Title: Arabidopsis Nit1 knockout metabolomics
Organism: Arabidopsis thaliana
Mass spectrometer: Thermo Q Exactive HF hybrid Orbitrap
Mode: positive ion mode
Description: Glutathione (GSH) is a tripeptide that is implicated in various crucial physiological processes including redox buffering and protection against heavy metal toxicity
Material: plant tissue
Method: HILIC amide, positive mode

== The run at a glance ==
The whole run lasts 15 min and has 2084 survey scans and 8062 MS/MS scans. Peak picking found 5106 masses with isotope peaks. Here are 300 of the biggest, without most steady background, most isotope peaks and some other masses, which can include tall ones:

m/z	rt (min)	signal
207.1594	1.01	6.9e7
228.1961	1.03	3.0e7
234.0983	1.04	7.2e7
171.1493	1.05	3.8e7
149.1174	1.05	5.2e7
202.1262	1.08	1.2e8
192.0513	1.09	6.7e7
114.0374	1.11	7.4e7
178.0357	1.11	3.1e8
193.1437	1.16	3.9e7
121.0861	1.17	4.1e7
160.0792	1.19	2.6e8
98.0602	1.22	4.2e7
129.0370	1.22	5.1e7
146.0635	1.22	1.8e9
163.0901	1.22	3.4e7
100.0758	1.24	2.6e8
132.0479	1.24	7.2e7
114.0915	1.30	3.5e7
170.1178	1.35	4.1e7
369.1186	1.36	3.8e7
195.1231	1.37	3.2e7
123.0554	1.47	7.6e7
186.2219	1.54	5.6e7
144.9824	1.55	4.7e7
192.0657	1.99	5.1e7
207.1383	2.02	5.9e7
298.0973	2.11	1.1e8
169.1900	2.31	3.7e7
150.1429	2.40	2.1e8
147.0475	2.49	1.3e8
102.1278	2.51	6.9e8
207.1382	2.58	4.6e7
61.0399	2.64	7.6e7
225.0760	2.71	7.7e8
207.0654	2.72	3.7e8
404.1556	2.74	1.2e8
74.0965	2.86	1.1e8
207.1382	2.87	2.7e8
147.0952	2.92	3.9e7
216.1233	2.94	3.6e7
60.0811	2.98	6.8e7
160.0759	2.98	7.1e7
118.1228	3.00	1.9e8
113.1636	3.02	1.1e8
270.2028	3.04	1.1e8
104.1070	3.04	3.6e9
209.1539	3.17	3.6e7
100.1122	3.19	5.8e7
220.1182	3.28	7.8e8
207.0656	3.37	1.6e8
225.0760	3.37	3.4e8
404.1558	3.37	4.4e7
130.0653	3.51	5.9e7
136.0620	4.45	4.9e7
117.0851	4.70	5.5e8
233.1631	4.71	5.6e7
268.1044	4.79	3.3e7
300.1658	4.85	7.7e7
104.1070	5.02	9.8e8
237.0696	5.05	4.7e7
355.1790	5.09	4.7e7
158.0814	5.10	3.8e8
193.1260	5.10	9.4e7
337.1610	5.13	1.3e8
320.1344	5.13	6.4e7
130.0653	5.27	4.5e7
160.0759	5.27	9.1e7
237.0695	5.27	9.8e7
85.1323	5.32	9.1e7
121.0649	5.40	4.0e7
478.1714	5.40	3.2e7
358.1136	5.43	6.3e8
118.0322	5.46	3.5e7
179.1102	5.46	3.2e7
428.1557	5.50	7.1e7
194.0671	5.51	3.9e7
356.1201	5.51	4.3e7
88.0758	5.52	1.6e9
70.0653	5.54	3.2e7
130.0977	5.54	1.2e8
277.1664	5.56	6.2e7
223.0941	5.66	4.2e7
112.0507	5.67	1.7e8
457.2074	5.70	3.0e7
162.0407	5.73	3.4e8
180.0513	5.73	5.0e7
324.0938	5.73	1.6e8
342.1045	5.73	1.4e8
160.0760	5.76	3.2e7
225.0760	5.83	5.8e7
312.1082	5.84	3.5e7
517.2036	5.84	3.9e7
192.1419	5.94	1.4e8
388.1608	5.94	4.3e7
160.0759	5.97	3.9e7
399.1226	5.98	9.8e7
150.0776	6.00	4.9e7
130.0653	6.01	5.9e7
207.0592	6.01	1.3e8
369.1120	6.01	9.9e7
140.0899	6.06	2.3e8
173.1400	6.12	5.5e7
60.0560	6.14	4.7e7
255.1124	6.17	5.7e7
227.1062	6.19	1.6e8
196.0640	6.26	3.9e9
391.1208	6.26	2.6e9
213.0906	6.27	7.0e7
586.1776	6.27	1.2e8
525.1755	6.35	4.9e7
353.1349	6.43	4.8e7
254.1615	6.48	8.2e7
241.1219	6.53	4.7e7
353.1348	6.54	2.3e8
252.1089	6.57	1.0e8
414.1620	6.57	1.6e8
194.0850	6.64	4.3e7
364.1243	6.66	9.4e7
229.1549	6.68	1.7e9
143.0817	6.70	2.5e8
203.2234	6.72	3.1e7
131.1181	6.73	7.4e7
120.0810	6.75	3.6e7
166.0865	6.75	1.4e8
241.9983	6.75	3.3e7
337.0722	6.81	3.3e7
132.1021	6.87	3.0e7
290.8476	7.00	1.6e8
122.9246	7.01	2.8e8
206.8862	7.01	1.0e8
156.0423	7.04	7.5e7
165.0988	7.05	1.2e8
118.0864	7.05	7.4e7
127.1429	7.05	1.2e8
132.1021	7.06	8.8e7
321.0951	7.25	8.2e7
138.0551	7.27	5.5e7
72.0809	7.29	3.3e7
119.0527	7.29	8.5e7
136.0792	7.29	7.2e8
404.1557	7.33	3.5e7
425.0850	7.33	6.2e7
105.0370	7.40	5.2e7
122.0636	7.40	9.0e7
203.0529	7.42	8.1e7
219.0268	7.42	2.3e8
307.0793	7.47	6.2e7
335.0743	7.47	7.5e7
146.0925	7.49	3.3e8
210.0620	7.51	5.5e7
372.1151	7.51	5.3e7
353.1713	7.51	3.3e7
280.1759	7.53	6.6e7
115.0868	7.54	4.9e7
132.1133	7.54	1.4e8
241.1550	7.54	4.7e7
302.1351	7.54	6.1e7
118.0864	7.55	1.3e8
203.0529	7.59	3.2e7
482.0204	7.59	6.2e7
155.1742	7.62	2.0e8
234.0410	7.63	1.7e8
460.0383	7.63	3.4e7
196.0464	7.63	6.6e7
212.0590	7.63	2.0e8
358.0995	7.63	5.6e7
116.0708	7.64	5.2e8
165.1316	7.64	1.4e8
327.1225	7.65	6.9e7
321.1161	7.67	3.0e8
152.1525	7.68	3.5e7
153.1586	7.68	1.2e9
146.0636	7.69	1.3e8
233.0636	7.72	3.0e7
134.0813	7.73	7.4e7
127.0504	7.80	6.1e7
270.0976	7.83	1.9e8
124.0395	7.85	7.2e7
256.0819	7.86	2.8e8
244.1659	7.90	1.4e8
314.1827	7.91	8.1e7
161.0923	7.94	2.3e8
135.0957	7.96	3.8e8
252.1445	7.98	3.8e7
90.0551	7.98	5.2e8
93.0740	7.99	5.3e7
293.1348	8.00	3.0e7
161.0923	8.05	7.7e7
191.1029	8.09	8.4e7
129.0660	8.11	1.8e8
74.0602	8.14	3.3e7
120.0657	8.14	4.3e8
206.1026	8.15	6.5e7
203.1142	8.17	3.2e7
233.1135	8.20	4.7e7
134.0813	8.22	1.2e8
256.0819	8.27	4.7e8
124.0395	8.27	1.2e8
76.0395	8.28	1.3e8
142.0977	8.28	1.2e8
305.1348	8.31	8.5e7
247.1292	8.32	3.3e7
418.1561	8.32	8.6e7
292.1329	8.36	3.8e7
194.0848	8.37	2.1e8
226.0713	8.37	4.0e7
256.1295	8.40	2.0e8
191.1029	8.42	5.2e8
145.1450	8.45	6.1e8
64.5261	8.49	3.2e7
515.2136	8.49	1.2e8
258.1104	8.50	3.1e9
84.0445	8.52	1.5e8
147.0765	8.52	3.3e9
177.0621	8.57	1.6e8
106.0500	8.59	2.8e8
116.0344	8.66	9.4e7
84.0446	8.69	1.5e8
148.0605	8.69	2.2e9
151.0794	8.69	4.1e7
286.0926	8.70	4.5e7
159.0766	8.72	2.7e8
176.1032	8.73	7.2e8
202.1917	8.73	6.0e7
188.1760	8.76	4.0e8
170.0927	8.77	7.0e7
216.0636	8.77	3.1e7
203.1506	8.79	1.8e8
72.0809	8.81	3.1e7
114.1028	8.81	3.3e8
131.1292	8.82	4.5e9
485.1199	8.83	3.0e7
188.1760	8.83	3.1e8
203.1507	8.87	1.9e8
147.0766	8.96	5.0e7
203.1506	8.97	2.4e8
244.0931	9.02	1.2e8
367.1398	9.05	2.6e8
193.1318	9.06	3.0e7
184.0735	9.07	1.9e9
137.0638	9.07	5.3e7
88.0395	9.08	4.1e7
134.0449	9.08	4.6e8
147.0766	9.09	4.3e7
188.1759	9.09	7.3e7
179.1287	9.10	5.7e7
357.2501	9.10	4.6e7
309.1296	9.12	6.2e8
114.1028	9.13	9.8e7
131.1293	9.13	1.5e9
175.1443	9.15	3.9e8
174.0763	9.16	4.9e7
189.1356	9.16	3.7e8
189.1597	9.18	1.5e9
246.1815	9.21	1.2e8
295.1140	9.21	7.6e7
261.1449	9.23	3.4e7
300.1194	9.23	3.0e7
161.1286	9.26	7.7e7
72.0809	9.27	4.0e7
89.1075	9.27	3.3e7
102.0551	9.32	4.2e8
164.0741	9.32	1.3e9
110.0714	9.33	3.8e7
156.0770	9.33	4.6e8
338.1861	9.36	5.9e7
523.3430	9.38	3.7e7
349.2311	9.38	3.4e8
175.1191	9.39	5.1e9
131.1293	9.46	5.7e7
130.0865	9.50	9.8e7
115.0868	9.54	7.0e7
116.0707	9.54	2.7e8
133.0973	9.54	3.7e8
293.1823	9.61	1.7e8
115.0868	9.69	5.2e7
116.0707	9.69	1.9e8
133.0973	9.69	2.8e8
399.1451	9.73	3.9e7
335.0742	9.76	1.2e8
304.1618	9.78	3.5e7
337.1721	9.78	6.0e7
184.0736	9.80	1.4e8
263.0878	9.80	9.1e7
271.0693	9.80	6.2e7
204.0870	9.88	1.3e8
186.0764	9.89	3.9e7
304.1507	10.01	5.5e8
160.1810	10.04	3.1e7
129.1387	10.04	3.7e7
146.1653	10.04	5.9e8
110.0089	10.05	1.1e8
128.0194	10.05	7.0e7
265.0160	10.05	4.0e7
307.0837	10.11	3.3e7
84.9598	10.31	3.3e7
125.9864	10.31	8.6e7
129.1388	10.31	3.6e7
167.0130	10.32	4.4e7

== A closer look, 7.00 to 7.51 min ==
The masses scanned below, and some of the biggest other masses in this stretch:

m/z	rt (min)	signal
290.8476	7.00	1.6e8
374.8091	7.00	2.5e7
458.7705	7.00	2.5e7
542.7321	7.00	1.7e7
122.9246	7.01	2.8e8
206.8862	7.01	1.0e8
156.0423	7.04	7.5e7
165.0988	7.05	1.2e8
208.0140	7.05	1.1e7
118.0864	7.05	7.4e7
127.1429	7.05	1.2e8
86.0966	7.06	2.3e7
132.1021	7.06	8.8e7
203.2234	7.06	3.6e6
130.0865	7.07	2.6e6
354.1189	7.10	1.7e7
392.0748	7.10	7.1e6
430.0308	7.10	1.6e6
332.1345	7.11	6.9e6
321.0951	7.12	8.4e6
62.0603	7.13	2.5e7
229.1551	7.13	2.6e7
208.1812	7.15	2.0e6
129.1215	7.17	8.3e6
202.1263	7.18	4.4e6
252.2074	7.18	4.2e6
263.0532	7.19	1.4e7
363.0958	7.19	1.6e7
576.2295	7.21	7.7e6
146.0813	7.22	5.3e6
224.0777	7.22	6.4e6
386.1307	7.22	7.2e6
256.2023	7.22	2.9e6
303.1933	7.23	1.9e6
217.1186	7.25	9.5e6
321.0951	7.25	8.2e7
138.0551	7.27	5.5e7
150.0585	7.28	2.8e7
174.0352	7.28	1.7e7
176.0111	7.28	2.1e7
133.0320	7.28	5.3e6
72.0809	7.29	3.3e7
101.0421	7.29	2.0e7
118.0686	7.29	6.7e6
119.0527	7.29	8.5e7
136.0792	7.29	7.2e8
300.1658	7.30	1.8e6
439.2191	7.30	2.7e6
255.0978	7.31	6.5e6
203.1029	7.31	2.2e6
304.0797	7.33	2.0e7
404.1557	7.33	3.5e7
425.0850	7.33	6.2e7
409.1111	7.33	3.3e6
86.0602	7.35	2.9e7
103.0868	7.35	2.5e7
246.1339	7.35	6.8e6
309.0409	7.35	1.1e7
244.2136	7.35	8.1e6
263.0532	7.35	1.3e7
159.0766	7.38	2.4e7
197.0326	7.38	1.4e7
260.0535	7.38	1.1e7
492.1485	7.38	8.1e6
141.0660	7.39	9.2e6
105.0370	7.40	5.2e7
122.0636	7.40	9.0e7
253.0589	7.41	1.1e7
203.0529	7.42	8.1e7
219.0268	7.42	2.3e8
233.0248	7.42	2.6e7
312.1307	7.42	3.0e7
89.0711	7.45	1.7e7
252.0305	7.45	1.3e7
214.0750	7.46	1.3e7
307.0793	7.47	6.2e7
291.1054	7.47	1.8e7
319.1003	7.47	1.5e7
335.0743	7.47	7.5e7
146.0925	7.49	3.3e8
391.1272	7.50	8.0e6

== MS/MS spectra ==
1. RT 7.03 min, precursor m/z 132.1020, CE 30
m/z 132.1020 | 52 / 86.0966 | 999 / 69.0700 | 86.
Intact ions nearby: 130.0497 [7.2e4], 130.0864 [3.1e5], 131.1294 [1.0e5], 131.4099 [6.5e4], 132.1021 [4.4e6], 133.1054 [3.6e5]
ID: Likely formula C6H13NO2 ([M+H]+, ion C6H14NO2+). Confidence 0.81. Class: Carboxylic acids and derivatives.
Peak assignments:
m/z 132.1020 C6H14NO2+ precursor
m/z 86.0966 C5H12N+ loss of CH2O2
m/z 69.0700 C5H9+ loss of CH5NO2
Possible structures for C6H13NO2 [M+H]+ (probability):
Leucine, CC(C)CC(N)C(=O)O (36%)
Norleucine, CCCCC(N)C(=O)O (5%)
Isoleucine, CCC(C)C(N)C(=O)O (3%)
none of these (56%)

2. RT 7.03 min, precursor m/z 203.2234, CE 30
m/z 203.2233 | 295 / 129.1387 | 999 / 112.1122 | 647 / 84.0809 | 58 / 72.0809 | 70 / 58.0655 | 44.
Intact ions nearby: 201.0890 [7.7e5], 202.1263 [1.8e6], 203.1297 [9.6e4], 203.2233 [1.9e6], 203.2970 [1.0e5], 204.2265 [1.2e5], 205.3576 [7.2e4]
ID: Likely formula C10H26N4 ([M+H]+, ion C10H27N4+). Confidence 0.99. Class: Organonitrogen compounds.
Peak assignments:
m/z 203.2233 C10H27N4+ precursor
m/z 129.1387 C7H17N2+ loss of C3H10N2
m/z 84.0809 C5H10N+
m/z 72.0809 C4H10N+
m/z 58.0655 C3H8N+

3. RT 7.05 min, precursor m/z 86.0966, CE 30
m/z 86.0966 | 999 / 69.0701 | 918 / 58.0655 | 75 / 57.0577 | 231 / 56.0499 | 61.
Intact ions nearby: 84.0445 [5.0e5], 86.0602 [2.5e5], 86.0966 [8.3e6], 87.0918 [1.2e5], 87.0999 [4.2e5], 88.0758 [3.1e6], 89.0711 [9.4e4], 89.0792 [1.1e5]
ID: Elutes with scan 1, which has this ion among its fragments, so it may be a piece broken off in the ion source. Without that clue: The ion is C5H12N+. Confidence 1.00.
Peak assignments:
m/z 86.0966 C5H12N+ precursor
m/z 69.0701 C5H9+ loss of NH3
m/z 58.0655 C3H8N+ loss of C2H4
m/z 56.0499 C3H6N+ loss of C2H6

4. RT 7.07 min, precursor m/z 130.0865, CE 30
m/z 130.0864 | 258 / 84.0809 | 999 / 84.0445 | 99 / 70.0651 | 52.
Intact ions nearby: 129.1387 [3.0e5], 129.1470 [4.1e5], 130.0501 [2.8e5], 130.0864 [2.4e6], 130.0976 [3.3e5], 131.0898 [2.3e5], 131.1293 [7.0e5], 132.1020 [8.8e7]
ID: Likely formula C6H11NO2 ([M+H]+, ion C6H12NO2+). Confidence 0.98. Class: Carboxylic acids and derivatives.
Peak assignments:
m/z 130.0864 C6H12NO2+ precursor
m/z 84.0809 C5H10N+ loss of CH2O2
m/z 84.0445 C4H6NO+ loss of C2H6O
m/z 70.0651 C4H8N+ loss of C2H4O2
Possible structures for C6H11NO2 [M+H]+ (probability):
Pipecolic acid, O=C(O)C1CCCCN1 (31%)
none of these (69%)

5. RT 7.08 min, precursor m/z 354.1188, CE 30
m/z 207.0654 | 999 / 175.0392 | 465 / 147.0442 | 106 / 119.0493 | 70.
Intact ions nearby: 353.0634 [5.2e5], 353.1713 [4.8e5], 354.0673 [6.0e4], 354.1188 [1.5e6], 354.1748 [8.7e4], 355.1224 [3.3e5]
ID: The ion is C16H20NO8+. Confidence 1.00.
Peak assignments:
m/z 207.0654 C11H11O4+
m/z 175.0392 C10H7O3+
m/z 147.0442 C9H7O2+
m/z 119.0493 C8H7O+

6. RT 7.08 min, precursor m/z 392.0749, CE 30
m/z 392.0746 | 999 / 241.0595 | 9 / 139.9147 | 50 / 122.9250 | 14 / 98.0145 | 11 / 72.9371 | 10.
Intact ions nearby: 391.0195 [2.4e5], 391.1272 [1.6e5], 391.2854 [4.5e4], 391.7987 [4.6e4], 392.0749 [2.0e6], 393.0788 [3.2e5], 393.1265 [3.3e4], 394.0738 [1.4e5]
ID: The ion is C16H19KNO8+. This ion alone may not settle the call.

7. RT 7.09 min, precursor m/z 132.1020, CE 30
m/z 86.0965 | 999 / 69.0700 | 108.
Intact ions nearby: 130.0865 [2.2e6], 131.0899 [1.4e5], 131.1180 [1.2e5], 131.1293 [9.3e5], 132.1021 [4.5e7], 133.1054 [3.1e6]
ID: Likely formula C6H13NO2 ([M+H]+, ion C6H14NO2+). Confidence 0.83. Class: Carboxylic acids and derivatives.
Peak assignments:
m/z 86.0965 C5H12N+ loss of CH2O2
m/z 69.0700 C5H9+ loss of CH5NO2

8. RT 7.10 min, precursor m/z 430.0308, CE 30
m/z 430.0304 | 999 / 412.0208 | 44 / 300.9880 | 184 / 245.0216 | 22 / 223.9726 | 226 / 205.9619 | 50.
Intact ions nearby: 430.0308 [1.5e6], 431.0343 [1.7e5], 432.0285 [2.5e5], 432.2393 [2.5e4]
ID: Likely inorganic or metal-containing ion. Confidence 0.80.

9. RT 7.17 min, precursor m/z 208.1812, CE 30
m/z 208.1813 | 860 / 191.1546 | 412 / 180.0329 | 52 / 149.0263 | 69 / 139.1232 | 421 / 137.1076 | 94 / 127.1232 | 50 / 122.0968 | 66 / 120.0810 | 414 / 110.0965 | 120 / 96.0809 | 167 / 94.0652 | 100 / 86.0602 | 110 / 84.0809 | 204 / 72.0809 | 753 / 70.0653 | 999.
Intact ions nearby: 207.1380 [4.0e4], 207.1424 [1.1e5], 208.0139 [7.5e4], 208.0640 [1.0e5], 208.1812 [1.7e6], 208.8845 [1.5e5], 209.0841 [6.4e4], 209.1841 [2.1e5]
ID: The ion is C12H22N3+. Confidence 0.99.
Peak assignments:
m/z 208.1813 C12H22N3+ precursor
m/z 191.1546 C12H19N2+ loss of NH3
m/z 139.1232 C8H15N2+ loss of C4H7N
m/z 137.1076 C8H13N2+ loss of C4H9N
m/z 127.1232 C7H15N2+ loss of C5H7N
m/z 122.0968 C8H12N+ loss of C4H10N2
m/z 120.0810 C8H10N+ loss of C4H12N2
m/z 110.0965 C7H12N+ loss of C5H10N2
m/z 96.0809 C6H10N+
m/z 94.0652 C6H8N+
m/z 84.0809 C5H10N+
m/z 72.0809 C4H10N+
m/z 70.0653 C4H8N+

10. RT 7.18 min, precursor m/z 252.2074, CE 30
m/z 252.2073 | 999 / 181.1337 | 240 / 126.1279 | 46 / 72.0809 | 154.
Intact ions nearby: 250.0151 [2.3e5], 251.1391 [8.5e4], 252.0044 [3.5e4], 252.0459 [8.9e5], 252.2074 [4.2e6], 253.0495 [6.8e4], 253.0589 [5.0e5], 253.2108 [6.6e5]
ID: Likely formula C14H25N3O ([M+H]+, ion C14H26N3O+). Confidence 0.88.
Peak assignments:
m/z 252.2073 C14H26N3O+ precursor
m/z 181.1337 C10H17N2O+ loss of C4H9N
m/z 126.1279 C8H16N+
m/z 72.0809 C4H10N+

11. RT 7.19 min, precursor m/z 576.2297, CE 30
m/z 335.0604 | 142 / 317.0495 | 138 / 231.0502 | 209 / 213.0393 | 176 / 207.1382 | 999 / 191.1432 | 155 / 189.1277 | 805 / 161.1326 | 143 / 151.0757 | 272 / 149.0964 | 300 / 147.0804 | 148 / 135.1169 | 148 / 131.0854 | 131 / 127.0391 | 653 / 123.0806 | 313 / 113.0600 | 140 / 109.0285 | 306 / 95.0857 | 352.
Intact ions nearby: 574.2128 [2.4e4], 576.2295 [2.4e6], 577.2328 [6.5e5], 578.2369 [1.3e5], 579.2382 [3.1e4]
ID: Likely formula C25H34O14 ([M+NH4]+, ion C25H38NO14+). Confidence 0.98.
Peak assignments:
m/z 335.0604 C12H15O11+
m/z 231.0502 C9H11O7+
m/z 213.0393 C9H9O6+
m/z 207.1382 C13H19O2+
m/z 191.1432 C13H19O+
m/z 189.1277 C13H17O+
m/z 161.1326 C12H17+
m/z 151.0757 C9H11O2+
m/z 149.0964 C10H13O+
m/z 147.0804 C10H11O+
m/z 135.1169 C10H15+
m/z 131.0854 C10H11+
m/z 127.0391 C6H7O3+
m/z 123.0806 C8H11O+
m/z 113.0600 C6H9O2+
m/z 109.0285 C6H5O2+
m/z 95.0857 C7H11+

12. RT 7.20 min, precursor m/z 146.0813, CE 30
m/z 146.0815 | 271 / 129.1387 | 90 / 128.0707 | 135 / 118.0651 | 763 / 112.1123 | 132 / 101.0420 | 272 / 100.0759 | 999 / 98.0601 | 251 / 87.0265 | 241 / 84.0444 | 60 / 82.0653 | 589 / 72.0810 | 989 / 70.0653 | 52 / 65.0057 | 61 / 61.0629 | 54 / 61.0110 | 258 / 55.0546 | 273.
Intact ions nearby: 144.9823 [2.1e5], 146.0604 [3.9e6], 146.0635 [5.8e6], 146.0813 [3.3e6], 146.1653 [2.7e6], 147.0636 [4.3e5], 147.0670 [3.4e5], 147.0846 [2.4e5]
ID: Likely formula C6H11NO3 ([M+H]+, ion C6H12NO3+). Confidence 0.93. Class: Carboxylic acids and derivatives.
Peak assignments:
m/z 146.0815 C6H12NO3+ precursor
m/z 128.0707 C6H10NO2+ loss of H2O
m/z 100.0759 C5H10NO+ loss of CH2O2
m/z 98.0601 C5H8NO+ loss of CH4O2
m/z 84.0444 C4H6NO+ loss of C2H6O2
m/z 82.0653 C5H8N+ loss of CH2O2 + H2O
m/z 72.0810 C4H10N+ loss of C2H2O3
m/z 70.0653 C4H8N+ loss of C2H4O3
m/z 55.0546 C4H7+ loss of C2H5NO3

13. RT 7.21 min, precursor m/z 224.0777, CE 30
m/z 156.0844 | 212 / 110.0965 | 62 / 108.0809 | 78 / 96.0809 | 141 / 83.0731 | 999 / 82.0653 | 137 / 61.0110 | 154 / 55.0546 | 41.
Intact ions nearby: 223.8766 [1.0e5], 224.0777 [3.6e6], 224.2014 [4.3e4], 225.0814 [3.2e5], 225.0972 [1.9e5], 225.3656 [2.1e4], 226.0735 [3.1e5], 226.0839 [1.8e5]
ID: Precursor ion composition C8H18NO2S2+; no structure assigned.
Peak assignments:
m/z 156.0844 C8H14NS+
m/z 110.0965 C7H12N+
m/z 108.0809 C7H10N+
m/z 96.0809 C6H10N+
m/z 82.0653 C5H8N+
m/z 61.0110 C2H5S+
m/z 55.0546 C4H7+

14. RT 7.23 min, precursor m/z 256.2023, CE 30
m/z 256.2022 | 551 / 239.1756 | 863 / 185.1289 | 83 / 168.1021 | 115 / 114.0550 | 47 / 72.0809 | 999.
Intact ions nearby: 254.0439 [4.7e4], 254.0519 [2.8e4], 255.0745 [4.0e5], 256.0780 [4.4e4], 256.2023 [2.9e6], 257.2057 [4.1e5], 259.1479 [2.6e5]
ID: Likely formula C13H25N3O2 ([M+H]+, ion C13H26N3O2+). Confidence 0.76.
Peak assignments:
m/z 256.2022 C13H26N3O2+ precursor
m/z 239.1756 C13H23N2O2+ loss of NH3
m/z 185.1289 C9H17N2O2+ loss of C4H9N
m/z 168.1021 C9H14NO2+ loss of C4H12N2
m/z 114.0550 C5H8NO2+
m/z 72.0809 C4H10N+

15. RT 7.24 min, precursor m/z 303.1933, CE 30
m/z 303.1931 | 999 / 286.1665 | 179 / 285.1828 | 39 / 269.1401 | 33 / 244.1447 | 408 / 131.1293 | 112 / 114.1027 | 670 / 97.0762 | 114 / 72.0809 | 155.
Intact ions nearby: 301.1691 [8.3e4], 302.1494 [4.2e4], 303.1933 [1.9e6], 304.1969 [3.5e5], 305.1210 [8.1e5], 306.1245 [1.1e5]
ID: Likely formula C15H22N6O ([M+H]+, ion C15H23N6O+). Confidence 0.83.
Peak assignments:
m/z 303.1931 C15H23N6O+ precursor
m/z 286.1665 C15H20N5O+ loss of NH3
m/z 285.1828 C15H21N6+ loss of H2O
m/z 244.1447 C14H18N3O+ loss of CH5N3
m/z 131.1293 C5H15N4+
m/z 114.1027 C5H12N3+
m/z 97.0762 C5H9N2+
m/z 72.0809 C4H10N+

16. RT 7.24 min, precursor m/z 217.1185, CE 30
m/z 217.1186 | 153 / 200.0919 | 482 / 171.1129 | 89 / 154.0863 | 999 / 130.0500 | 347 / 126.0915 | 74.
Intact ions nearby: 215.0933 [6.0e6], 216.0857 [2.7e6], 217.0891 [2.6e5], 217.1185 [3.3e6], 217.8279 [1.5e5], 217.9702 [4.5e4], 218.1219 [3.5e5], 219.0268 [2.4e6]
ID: Likely formula C9H16N2O4 ([M+H]+, ion C9H17N2O4+). Confidence 0.99. Class: Carboxylic acids and derivatives.
Peak assignments:
m/z 217.1186 C9H17N2O4+ precursor
m/z 200.0919 C9H14NO4+ loss of NH3
m/z 171.1129 C8H15N2O2+ loss of CH2O2
m/z 154.0863 C8H12NO2+ loss of CH5NO2
m/z 130.0500 C5H8NO3+ loss of C4H9NO
m/z 126.0915 C7H12NO+ loss of C2H5NO3
Possible structures for C9H16N2O4 [M+H]+ (probability):
CC(=O)C(C)NC(CCC(N)=O)C(=O)O (in silico) (15%)
5-amino-2-morpholin-4-yl-5-oxopentanoic acid, NC(=O)CCC(C(=O)O)N1CCOCC1 (13%)
none of these (72%)

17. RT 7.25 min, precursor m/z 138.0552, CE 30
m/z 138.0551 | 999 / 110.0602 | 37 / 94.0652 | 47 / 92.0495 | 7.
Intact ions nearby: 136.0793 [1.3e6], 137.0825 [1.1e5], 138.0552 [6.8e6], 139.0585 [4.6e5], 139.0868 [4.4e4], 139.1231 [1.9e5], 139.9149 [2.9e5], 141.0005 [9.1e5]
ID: The ion is C7H8NO2+. Confidence 1.00. Class: Pyridines and derivatives.
Peak assignments:
m/z 138.0551 C7H8NO2+ precursor
m/z 110.0602 C6H8NO+ loss of CO
m/z 94.0652 C6H8N+ loss of CO2
m/z 92.0495 C6H6N+ loss of CH2O2

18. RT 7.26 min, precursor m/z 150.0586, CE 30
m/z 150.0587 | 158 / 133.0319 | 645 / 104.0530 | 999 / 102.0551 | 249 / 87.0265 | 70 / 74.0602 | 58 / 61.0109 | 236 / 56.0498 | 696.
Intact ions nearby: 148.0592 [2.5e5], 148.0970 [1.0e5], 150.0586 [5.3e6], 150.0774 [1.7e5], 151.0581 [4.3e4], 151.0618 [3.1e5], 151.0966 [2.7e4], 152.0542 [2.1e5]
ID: [M+H]+, C5H11NO2S, CSCCC(N)C(=O)O, Methionine [level 2]. Belongs to Organic acids and derivatives > Carboxylic acids and derivatives.
Peak assignments:
m/z 150.0587 C5H12NO2S+ precursor
m/z 133.0319 C5H9O2S+ loss of NH3
m/z 104.0530 C4H10NS+ loss of CH2O2
m/z 102.0551 C4H8NO2+ loss of CH4S
m/z 87.0265 C4H7S+ loss of CH5NO2
m/z 74.0602 C3H8NO+ loss of C2H4OS
m/z 61.0109 C2H5S+ loss of C3H7NO2
m/z 56.0498 C3H6N+ loss of C2H6O2S

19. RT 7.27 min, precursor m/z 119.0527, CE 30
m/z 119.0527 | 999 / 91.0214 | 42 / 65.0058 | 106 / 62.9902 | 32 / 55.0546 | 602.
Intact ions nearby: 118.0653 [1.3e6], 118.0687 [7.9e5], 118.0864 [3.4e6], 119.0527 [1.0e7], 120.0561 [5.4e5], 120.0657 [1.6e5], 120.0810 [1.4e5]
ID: The ion is C5H11OS+. Confidence 1.00.
Peak assignments:
m/z 119.0527 C5H11OS+ precursor
m/z 91.0214 C3H7OS+ loss of C2H4
m/z 65.0058 CH5OS+ loss of C4H6
m/z 62.9902 CH3OS+ loss of C4H8
m/z 55.0546 C4H7+ loss of CH4OS

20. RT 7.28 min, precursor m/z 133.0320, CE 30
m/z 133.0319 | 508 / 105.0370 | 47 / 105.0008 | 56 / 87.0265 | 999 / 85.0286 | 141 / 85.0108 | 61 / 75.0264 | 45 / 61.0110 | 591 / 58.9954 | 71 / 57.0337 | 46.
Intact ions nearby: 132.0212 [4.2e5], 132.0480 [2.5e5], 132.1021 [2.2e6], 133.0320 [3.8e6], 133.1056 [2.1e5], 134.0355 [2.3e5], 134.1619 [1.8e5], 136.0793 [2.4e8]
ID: Elutes with scan 18, and the two masses fit one molecule, C5H11NO2S, as [M+H]+ there and [M+H-NH3]+ here. So this ion is probably C5H9O2S+.
Peak assignments:
m/z 133.0319 C5H9O2S+ precursor
m/z 105.0370 C4H9OS+ loss of CO
m/z 105.0008 C3H5O2S+ loss of C2H4
m/z 87.0265 C4H7S+ loss of CH2O2
m/z 85.0286 C4H5O2+ loss of CH4S
m/z 85.0108 C4H5S+ loss of CH4O2
m/z 75.0264 C3H7S+ loss of C2H2O2
m/z 61.0110 C2H5S+ loss of C3H4O2
m/z 58.9954 C2H3S+ loss of C3H6O2
m/z 57.0337 C3H5O+ loss of C2H4OS

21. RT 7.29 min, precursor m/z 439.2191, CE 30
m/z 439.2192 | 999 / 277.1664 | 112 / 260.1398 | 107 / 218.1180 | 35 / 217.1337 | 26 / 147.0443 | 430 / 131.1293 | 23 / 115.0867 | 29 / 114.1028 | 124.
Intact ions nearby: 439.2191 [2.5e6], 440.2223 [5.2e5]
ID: Likely formula C20H30N4O7 ([M+H]+, ion C20H31N4O7+). Confidence 0.99. Class: Organooxygen compounds.
Peak assignments:
m/z 439.2192 C20H31N4O7+ precursor
m/z 277.1664 C14H21N4O2+
m/z 260.1398 C14H18N3O2+
m/z 218.1180 C13H16NO2+
m/z 217.1337 C13H17N2O+
m/z 147.0443 C9H7O2+
m/z 131.1293 C5H15N4+
m/z 115.0867 C5H11N2O+
m/z 114.1028 C5H12N3+
Possible structures for C20H30N4O7 [M+H]+ (probability):
N=C(N)NCCCCNC(=O)C=Cc1ccc(OC2OC(CO)C(O)C(O)C2O)cc1 (in silico) (21%)
none of these (79%)

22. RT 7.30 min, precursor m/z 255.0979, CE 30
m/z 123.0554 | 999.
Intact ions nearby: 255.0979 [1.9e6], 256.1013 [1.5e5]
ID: Level 2: Nicotinamide riboside | C11H15N2O5 | [M]+ | NC(=O)c1ccc[n+](C2OC(CO)C(O)C2O)c1.
Peak assignments:
m/z 123.0554 C6H7N2O+

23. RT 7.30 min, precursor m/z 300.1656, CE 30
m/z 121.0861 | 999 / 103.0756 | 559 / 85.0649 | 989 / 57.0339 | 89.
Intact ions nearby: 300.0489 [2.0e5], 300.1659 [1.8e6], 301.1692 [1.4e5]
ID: The ion is C11H26NO8+. Confidence 0.99.
Peak assignments:
m/z 121.0861 C5H13O3+
m/z 103.0756 C5H11O2+
m/z 85.0649 C5H9O+
m/z 57.0339 C3H5O+

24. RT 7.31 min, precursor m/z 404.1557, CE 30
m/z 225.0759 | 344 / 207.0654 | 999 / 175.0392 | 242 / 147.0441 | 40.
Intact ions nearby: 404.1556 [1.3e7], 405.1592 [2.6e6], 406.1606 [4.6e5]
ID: [M+NH4]+ of C17H22O10; a weak lead is Sinapic acid O-glucoside, COc1cc(C=CC(=O)O)cc(OC)c1OC1OC(CO)C(O)C(O)C1O or something close to it. Confidence 0.52. Class: Organooxygen compounds.
Peak assignments:
m/z 225.0759 C11H13O5+
m/z 207.0654 C11H11O4+
m/z 175.0392 C10H7O3+
m/z 147.0441 C9H7O2+
Possible structures for C17H22O10 [M+NH4]+ (probability):
Sinapic acid O-glucoside, COc1cc(C=CC(=O)O)cc(OC)c1OC1OC(CO)C(O)C(O)C1O (26%)
Sinapoylhexoside, COc1cc(C=CC(=O)OC2OC(CO)C(O)C(O)C2O)cc(OC)c1O (26%)
none of these (48%)

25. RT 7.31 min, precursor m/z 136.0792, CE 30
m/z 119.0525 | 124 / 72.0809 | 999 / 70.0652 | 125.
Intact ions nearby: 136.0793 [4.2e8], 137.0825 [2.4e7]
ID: Likely formula C5H13NOS ([M+H]+, ion C5H14NOS+). Confidence 0.99.
Peak assignments:
m/z 119.0525 C5H11OS+ loss of NH3
m/z 72.0809 C4H10N+ loss of CH4OS
m/z 70.0652 C4H8N+
Possible structures for C5H13NOS [M+H]+ (probability):
4-methylsulfinylbutan-1-amine, CS(=O)CCCCN (30%)
none of these (70%)

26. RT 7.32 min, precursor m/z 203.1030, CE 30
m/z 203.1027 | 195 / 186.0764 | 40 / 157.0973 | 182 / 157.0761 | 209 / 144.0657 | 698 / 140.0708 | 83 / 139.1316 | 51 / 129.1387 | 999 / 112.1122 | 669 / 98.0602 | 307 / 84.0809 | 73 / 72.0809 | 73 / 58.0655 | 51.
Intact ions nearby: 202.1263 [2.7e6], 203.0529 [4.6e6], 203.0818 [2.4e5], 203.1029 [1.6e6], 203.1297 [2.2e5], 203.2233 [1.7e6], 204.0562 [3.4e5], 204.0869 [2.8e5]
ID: The ion is C8H15N2O4+. This ion alone may not settle the call. Confidence 0.94. The spectrum may be mixed.
Peak assignments:
m/z 203.1027 C8H15N2O4+ precursor
m/z 186.0764 C8H12NO4+ loss of NH3
m/z 157.0973 C7H13N2O2+ loss of CH2O2
m/z 144.0657 C6H10NO3+ loss of C2H5NO
m/z 140.0708 C7H10NO2+ loss of CH5NO2
m/z 112.1122 C7H14N+ loss of CHNO4
m/z 98.0602 C5H8NO+
m/z 84.0809 C5H10N+
m/z 72.0809 C4H10N+
m/z 58.0655 C3H8N+

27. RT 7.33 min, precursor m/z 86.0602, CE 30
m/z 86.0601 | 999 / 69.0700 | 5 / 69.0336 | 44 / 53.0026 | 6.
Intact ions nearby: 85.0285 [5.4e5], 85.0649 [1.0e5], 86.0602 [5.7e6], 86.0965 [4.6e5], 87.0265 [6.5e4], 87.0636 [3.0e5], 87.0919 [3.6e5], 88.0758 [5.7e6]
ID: The ion is C4H8NO+. Confidence 0.98.
Peak assignments:
m/z 86.0601 C4H8NO+ precursor
m/z 69.0336 C4H5O+ loss of NH3

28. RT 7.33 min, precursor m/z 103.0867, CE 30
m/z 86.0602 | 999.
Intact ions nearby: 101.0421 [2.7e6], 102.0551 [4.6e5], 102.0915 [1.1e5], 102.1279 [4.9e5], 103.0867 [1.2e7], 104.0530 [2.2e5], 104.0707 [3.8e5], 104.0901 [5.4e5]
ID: Likely Gabamide, NCCCC(N)=O (C4H10N2O, [M+H]+). Confidence 0.79.
Peak assignments:
m/z 86.0602 C4H8NO+ loss of NH3
Possible structures for C4H10N2O [M+H]+ (probability):
Gabamide, NCCCC(N)=O (79%)
none of these (21%)

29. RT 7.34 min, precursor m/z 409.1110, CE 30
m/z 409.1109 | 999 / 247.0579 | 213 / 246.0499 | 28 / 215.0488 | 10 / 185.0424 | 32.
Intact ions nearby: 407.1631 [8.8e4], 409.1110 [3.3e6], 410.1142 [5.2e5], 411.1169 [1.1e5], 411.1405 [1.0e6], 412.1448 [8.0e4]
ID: Comes out with scan 24, and together they fit one molecule, C17H22O10, as [M+NH4]+ there and [M+Na]+ here. The ion is then C17H22NaO10+.
Peak assignments:
m/z 409.1109 C17H22NaO10+ precursor
m/z 247.0579 C11H12NaO5+
m/z 246.0499 C11H11NaO5+•
m/z 185.0424 C6H10NaO5+
Possible structures for C17H22O10 [M+Na]+ (probability):
Sinapic acid O-glucoside, COc1cc(C=CC(=O)O)cc(OC)c1OC1OC(CO)C(O)C(O)C1O (48%)
Sinapoylhexoside, COc1cc(C=CC(=O)OC2OC(CO)C(O)C(O)C2O)cc(OC)c1O (3%)
none of these (49%)

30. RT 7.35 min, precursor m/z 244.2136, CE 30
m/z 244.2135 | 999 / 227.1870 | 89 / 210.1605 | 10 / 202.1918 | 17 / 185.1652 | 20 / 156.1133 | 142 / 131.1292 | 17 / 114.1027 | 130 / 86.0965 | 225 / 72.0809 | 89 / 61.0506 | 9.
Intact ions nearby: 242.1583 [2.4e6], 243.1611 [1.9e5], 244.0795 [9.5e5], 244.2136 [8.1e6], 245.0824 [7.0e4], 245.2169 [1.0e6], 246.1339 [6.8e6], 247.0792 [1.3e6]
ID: Likely formula C11H25N5O ([M+H]+, ion C11H26N5O+). Confidence 0.99.
Peak assignments:
m/z 244.2135 C11H26N5O+ precursor
m/z 227.1870 C11H23N4O+ loss of NH3
m/z 202.1918 C10H24N3O+ loss of CH2N2
m/z 185.1652 C10H21N2O+ loss of CH5N3
m/z 156.1133 C7H14N3O+ loss of C4H12N2
m/z 131.1292 C5H15N4+
m/z 114.1027 C5H12N3+
m/z 86.0965 C5H12N+
m/z 72.0809 C4H10N+

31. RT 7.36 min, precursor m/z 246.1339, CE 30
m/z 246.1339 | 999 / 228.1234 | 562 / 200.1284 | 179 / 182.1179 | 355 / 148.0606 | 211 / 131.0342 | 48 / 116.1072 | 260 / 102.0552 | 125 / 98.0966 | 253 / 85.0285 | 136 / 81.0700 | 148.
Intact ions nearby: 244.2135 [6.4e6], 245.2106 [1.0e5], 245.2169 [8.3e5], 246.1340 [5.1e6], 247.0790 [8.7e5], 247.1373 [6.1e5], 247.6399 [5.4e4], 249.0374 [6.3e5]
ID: Likely formula C11H19NO5 ([M+H]+, ion C11H20NO5+). Confidence 0.96.
Peak assignments:
m/z 246.1339 C11H20NO5+ precursor
m/z 228.1234 C11H18NO4+ loss of H2O
m/z 200.1284 C10H18NO3+ loss of CH2O2
m/z 182.1179 C10H16NO2+ loss of CH2O2 + H2O
m/z 148.0606 C5H10NO4+ loss of C6H10O
m/z 131.0342 C5H7O4+
m/z 116.1072 C6H14NO+
m/z 102.0552 C4H8NO2+
m/z 98.0966 C6H12N+
m/z 85.0285 C4H5O2+
m/z 81.0700 C6H9+

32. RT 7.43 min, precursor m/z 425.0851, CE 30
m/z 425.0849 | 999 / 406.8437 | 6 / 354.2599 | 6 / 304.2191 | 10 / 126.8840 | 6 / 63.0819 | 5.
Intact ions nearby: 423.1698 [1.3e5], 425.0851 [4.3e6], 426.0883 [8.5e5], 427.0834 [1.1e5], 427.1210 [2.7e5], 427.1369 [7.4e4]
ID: Appears at about the same time as scan 24, and together they fit one molecule, C17H22O10, as [M+NH4]+ there and [M+K]+ here. So this ion is probably C17H22KO10+.

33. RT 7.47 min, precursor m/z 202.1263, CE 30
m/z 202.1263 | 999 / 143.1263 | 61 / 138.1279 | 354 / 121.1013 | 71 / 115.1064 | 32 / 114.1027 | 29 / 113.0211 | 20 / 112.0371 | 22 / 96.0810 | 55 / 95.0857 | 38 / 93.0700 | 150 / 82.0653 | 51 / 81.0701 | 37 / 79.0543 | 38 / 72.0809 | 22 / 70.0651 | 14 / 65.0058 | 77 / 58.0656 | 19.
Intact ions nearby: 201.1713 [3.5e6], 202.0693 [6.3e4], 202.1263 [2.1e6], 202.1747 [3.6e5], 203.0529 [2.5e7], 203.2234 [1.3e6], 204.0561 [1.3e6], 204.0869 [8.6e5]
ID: Likely 9-methanesulfinylnonanenitrile, C[S+]([O-])CCCCCCCCC#N (C10H19NOS, [M+H]+). Confidence 0.76. Class: Sulfoxides.
Peak assignments:
m/z 202.1263 C10H20NOS+ precursor
m/z 138.1279 C9H16N+ loss of CH4OS
m/z 121.1013 C9H13+
m/z 96.0810 C6H10N+
m/z 95.0857 C7H11+
m/z 93.0700 C7H9+
m/z 82.0653 C5H8N+
m/z 81.0701 C6H9+
m/z 79.0543 C6H7+
m/z 72.0809 C4H10N+
m/z 70.0651 C4H8N+
m/z 65.0058 CH5OS+
m/z 58.0656 C3H8N+
Possible structures for C10H19NOS [M+H]+ (probability):
9-methanesulfinylnonanenitrile, C[S+]([O-])CCCCCCCCC#N (76%)
none of these (24%)

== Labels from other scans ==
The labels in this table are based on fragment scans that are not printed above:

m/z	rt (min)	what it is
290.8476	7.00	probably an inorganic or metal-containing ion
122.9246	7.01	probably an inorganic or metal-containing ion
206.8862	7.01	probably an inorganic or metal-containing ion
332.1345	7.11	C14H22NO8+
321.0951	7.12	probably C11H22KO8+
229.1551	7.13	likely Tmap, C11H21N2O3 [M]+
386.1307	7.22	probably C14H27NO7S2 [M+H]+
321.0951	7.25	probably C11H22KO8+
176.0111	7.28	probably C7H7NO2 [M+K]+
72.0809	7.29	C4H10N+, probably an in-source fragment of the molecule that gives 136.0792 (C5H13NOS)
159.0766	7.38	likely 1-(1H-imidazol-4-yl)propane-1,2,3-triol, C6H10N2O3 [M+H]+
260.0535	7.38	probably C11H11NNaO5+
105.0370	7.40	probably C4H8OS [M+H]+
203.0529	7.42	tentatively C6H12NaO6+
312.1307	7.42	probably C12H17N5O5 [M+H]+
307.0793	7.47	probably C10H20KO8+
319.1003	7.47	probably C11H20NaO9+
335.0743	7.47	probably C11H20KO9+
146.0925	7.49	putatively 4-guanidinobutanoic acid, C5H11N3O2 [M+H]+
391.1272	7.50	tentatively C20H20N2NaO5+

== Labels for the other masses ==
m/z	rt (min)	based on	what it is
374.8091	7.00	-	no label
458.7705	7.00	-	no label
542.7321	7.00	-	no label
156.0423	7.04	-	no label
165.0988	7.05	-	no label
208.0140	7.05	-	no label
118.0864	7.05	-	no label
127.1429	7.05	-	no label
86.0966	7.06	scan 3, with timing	C5H12N+, probably an in-source fragment of the molecule that gives 132.1021 (C6H13NO2)
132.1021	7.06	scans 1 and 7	probably C6H13NO2 [M+H]+
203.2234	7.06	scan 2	probably C10H26N4 [M+H]+
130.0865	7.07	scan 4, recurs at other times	probably C6H11NO2 [M+H]+ (perhaps background, or a peak's tail)
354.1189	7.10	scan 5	C16H20NO8+
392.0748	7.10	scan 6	probably C16H19KNO8+
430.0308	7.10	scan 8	probably an inorganic or metal-containing ion
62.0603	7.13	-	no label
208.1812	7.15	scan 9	C12H22N3+
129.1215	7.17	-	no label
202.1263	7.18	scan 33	likely 9-methanesulfinylnonanenitrile, C10H19NOS [M+H]+
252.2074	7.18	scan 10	probably C14H25N3O [M+H]+
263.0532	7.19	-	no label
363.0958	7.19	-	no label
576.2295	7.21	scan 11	probably C25H34O14 [M+NH4]+
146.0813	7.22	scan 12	probably C6H11NO3 [M+H]+
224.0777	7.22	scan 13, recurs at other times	C8H18NO2S2+ (perhaps background, or a peak's tail)
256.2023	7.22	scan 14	probably C13H25N3O2 [M+H]+
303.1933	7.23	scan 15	probably C15H22N6O [M+H]+
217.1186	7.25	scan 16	probably C9H16N2O4 [M+H]+
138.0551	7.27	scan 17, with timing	probably [M+H]+ of the molecule that gives 176.0111 (C7H7NO2)
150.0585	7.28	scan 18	putatively Methionine, C5H11NO2S [M+H]+
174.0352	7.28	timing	probably [M+K]+ of the molecule that gives 136.0792 (C5H13NOS)
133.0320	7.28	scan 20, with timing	probably [M+H-NH3]+ of the molecule that gives 150.0585 (putatively Methionine)
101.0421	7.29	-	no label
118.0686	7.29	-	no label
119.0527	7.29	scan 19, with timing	probably [M+H-NH3]+ of the molecule that gives 136.0792 (C5H13NOS)
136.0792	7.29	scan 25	probably C5H13NOS [M+H]+
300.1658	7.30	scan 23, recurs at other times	C11H26NO8+ (perhaps background, or a peak's tail)
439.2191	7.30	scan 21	probably C20H30N4O7 [M+H]+
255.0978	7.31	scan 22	putatively Nicotinamide riboside, C11H15N2O5 [M]+
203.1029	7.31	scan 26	probably C8H15N2O4+ (the spectrum may be mixed)
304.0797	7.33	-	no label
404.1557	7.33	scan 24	tentatively Sinapic acid O-glucoside or an isomer, C17H22O10 [M+NH4]+
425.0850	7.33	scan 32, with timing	probably [M+K]+ of the molecule that gives 404.1557 (tentatively Sinapic acid O-glucoside or an isomer)
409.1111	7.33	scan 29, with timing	probably [M+Na]+ of the molecule that gives 404.1557 (tentatively Sinapic acid O-glucoside or an isomer)
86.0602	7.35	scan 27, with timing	probably [M+H-NH3]+ of the molecule that gives 103.0868 (likely Gabamide)
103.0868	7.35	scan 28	likely Gabamide, C4H10N2O [M+H]+
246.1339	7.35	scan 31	probably C11H19NO5 [M+H]+
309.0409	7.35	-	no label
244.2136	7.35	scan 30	probably C11H25N5O [M+H]+
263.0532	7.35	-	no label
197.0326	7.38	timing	probably [M+K]+ of the molecule that gives 159.0766 (likely 1-(1H-imidazol-4-yl)propane-1,2,3-triol)
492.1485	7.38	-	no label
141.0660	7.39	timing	probably [M+H-H2O]+ of the molecule that gives 159.0766 (likely 1-(1H-imidazol-4-yl)propane-1,2,3-triol)
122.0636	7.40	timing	probably [M+NH4]+ of the molecule that gives 105.0370 (C4H8OS)
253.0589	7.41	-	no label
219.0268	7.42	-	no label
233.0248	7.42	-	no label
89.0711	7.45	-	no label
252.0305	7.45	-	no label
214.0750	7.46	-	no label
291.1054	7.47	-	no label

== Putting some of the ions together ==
- At 7.06 min, 2 masses probably come from one molecule, C6H13NO2: 132.1021 [M+H]+ and 86.0966 fragment.
- At 7.28 min, 2 masses probably come from one molecule, putatively Methionine (C5H11NO2S): 150.0585 [M+H]+ and 133.0320 [M+H-NH3]+.
- At 7.28 min, 2 masses probably come from one molecule, C7H7NO2: 176.0111 [M+K]+ and 138.0551 [M+H]+.
- At 7.29 min, 4 masses probably come from one molecule, C5H13NOS: 136.0792 [M+H]+, 174.0352 [M+K]+, 119.0527 [M+H-NH3]+ and 72.0809 fragment.
- At 7.33 min, 3 masses probably come from one molecule, tentatively Sinapic acid O-glucoside or an isomer (C17H22O10): 404.1557 [M+NH4]+, 409.1111 [M+Na]+ and 425.0850 [M+K]+.
- At 7.35 min, 2 masses probably come from one molecule, likely Gabamide (C4H10N2O): 103.0868 [M+H]+ and 86.0602 [M+H-NH3]+.
- At 7.38 min, 3 masses probably come from one molecule, likely 1-(1H-imidazol-4-yl)propane-1,2,3-triol (C6H10N2O3): 159.0766 [M+H]+, 197.0326 [M+K]+ and 141.0660 [M+H-H2O]+.
- At 7.40 min, 2 masses probably come from one molecule, C4H8OS: 105.0370 [M+H]+ and 122.0636 [M+NH4]+.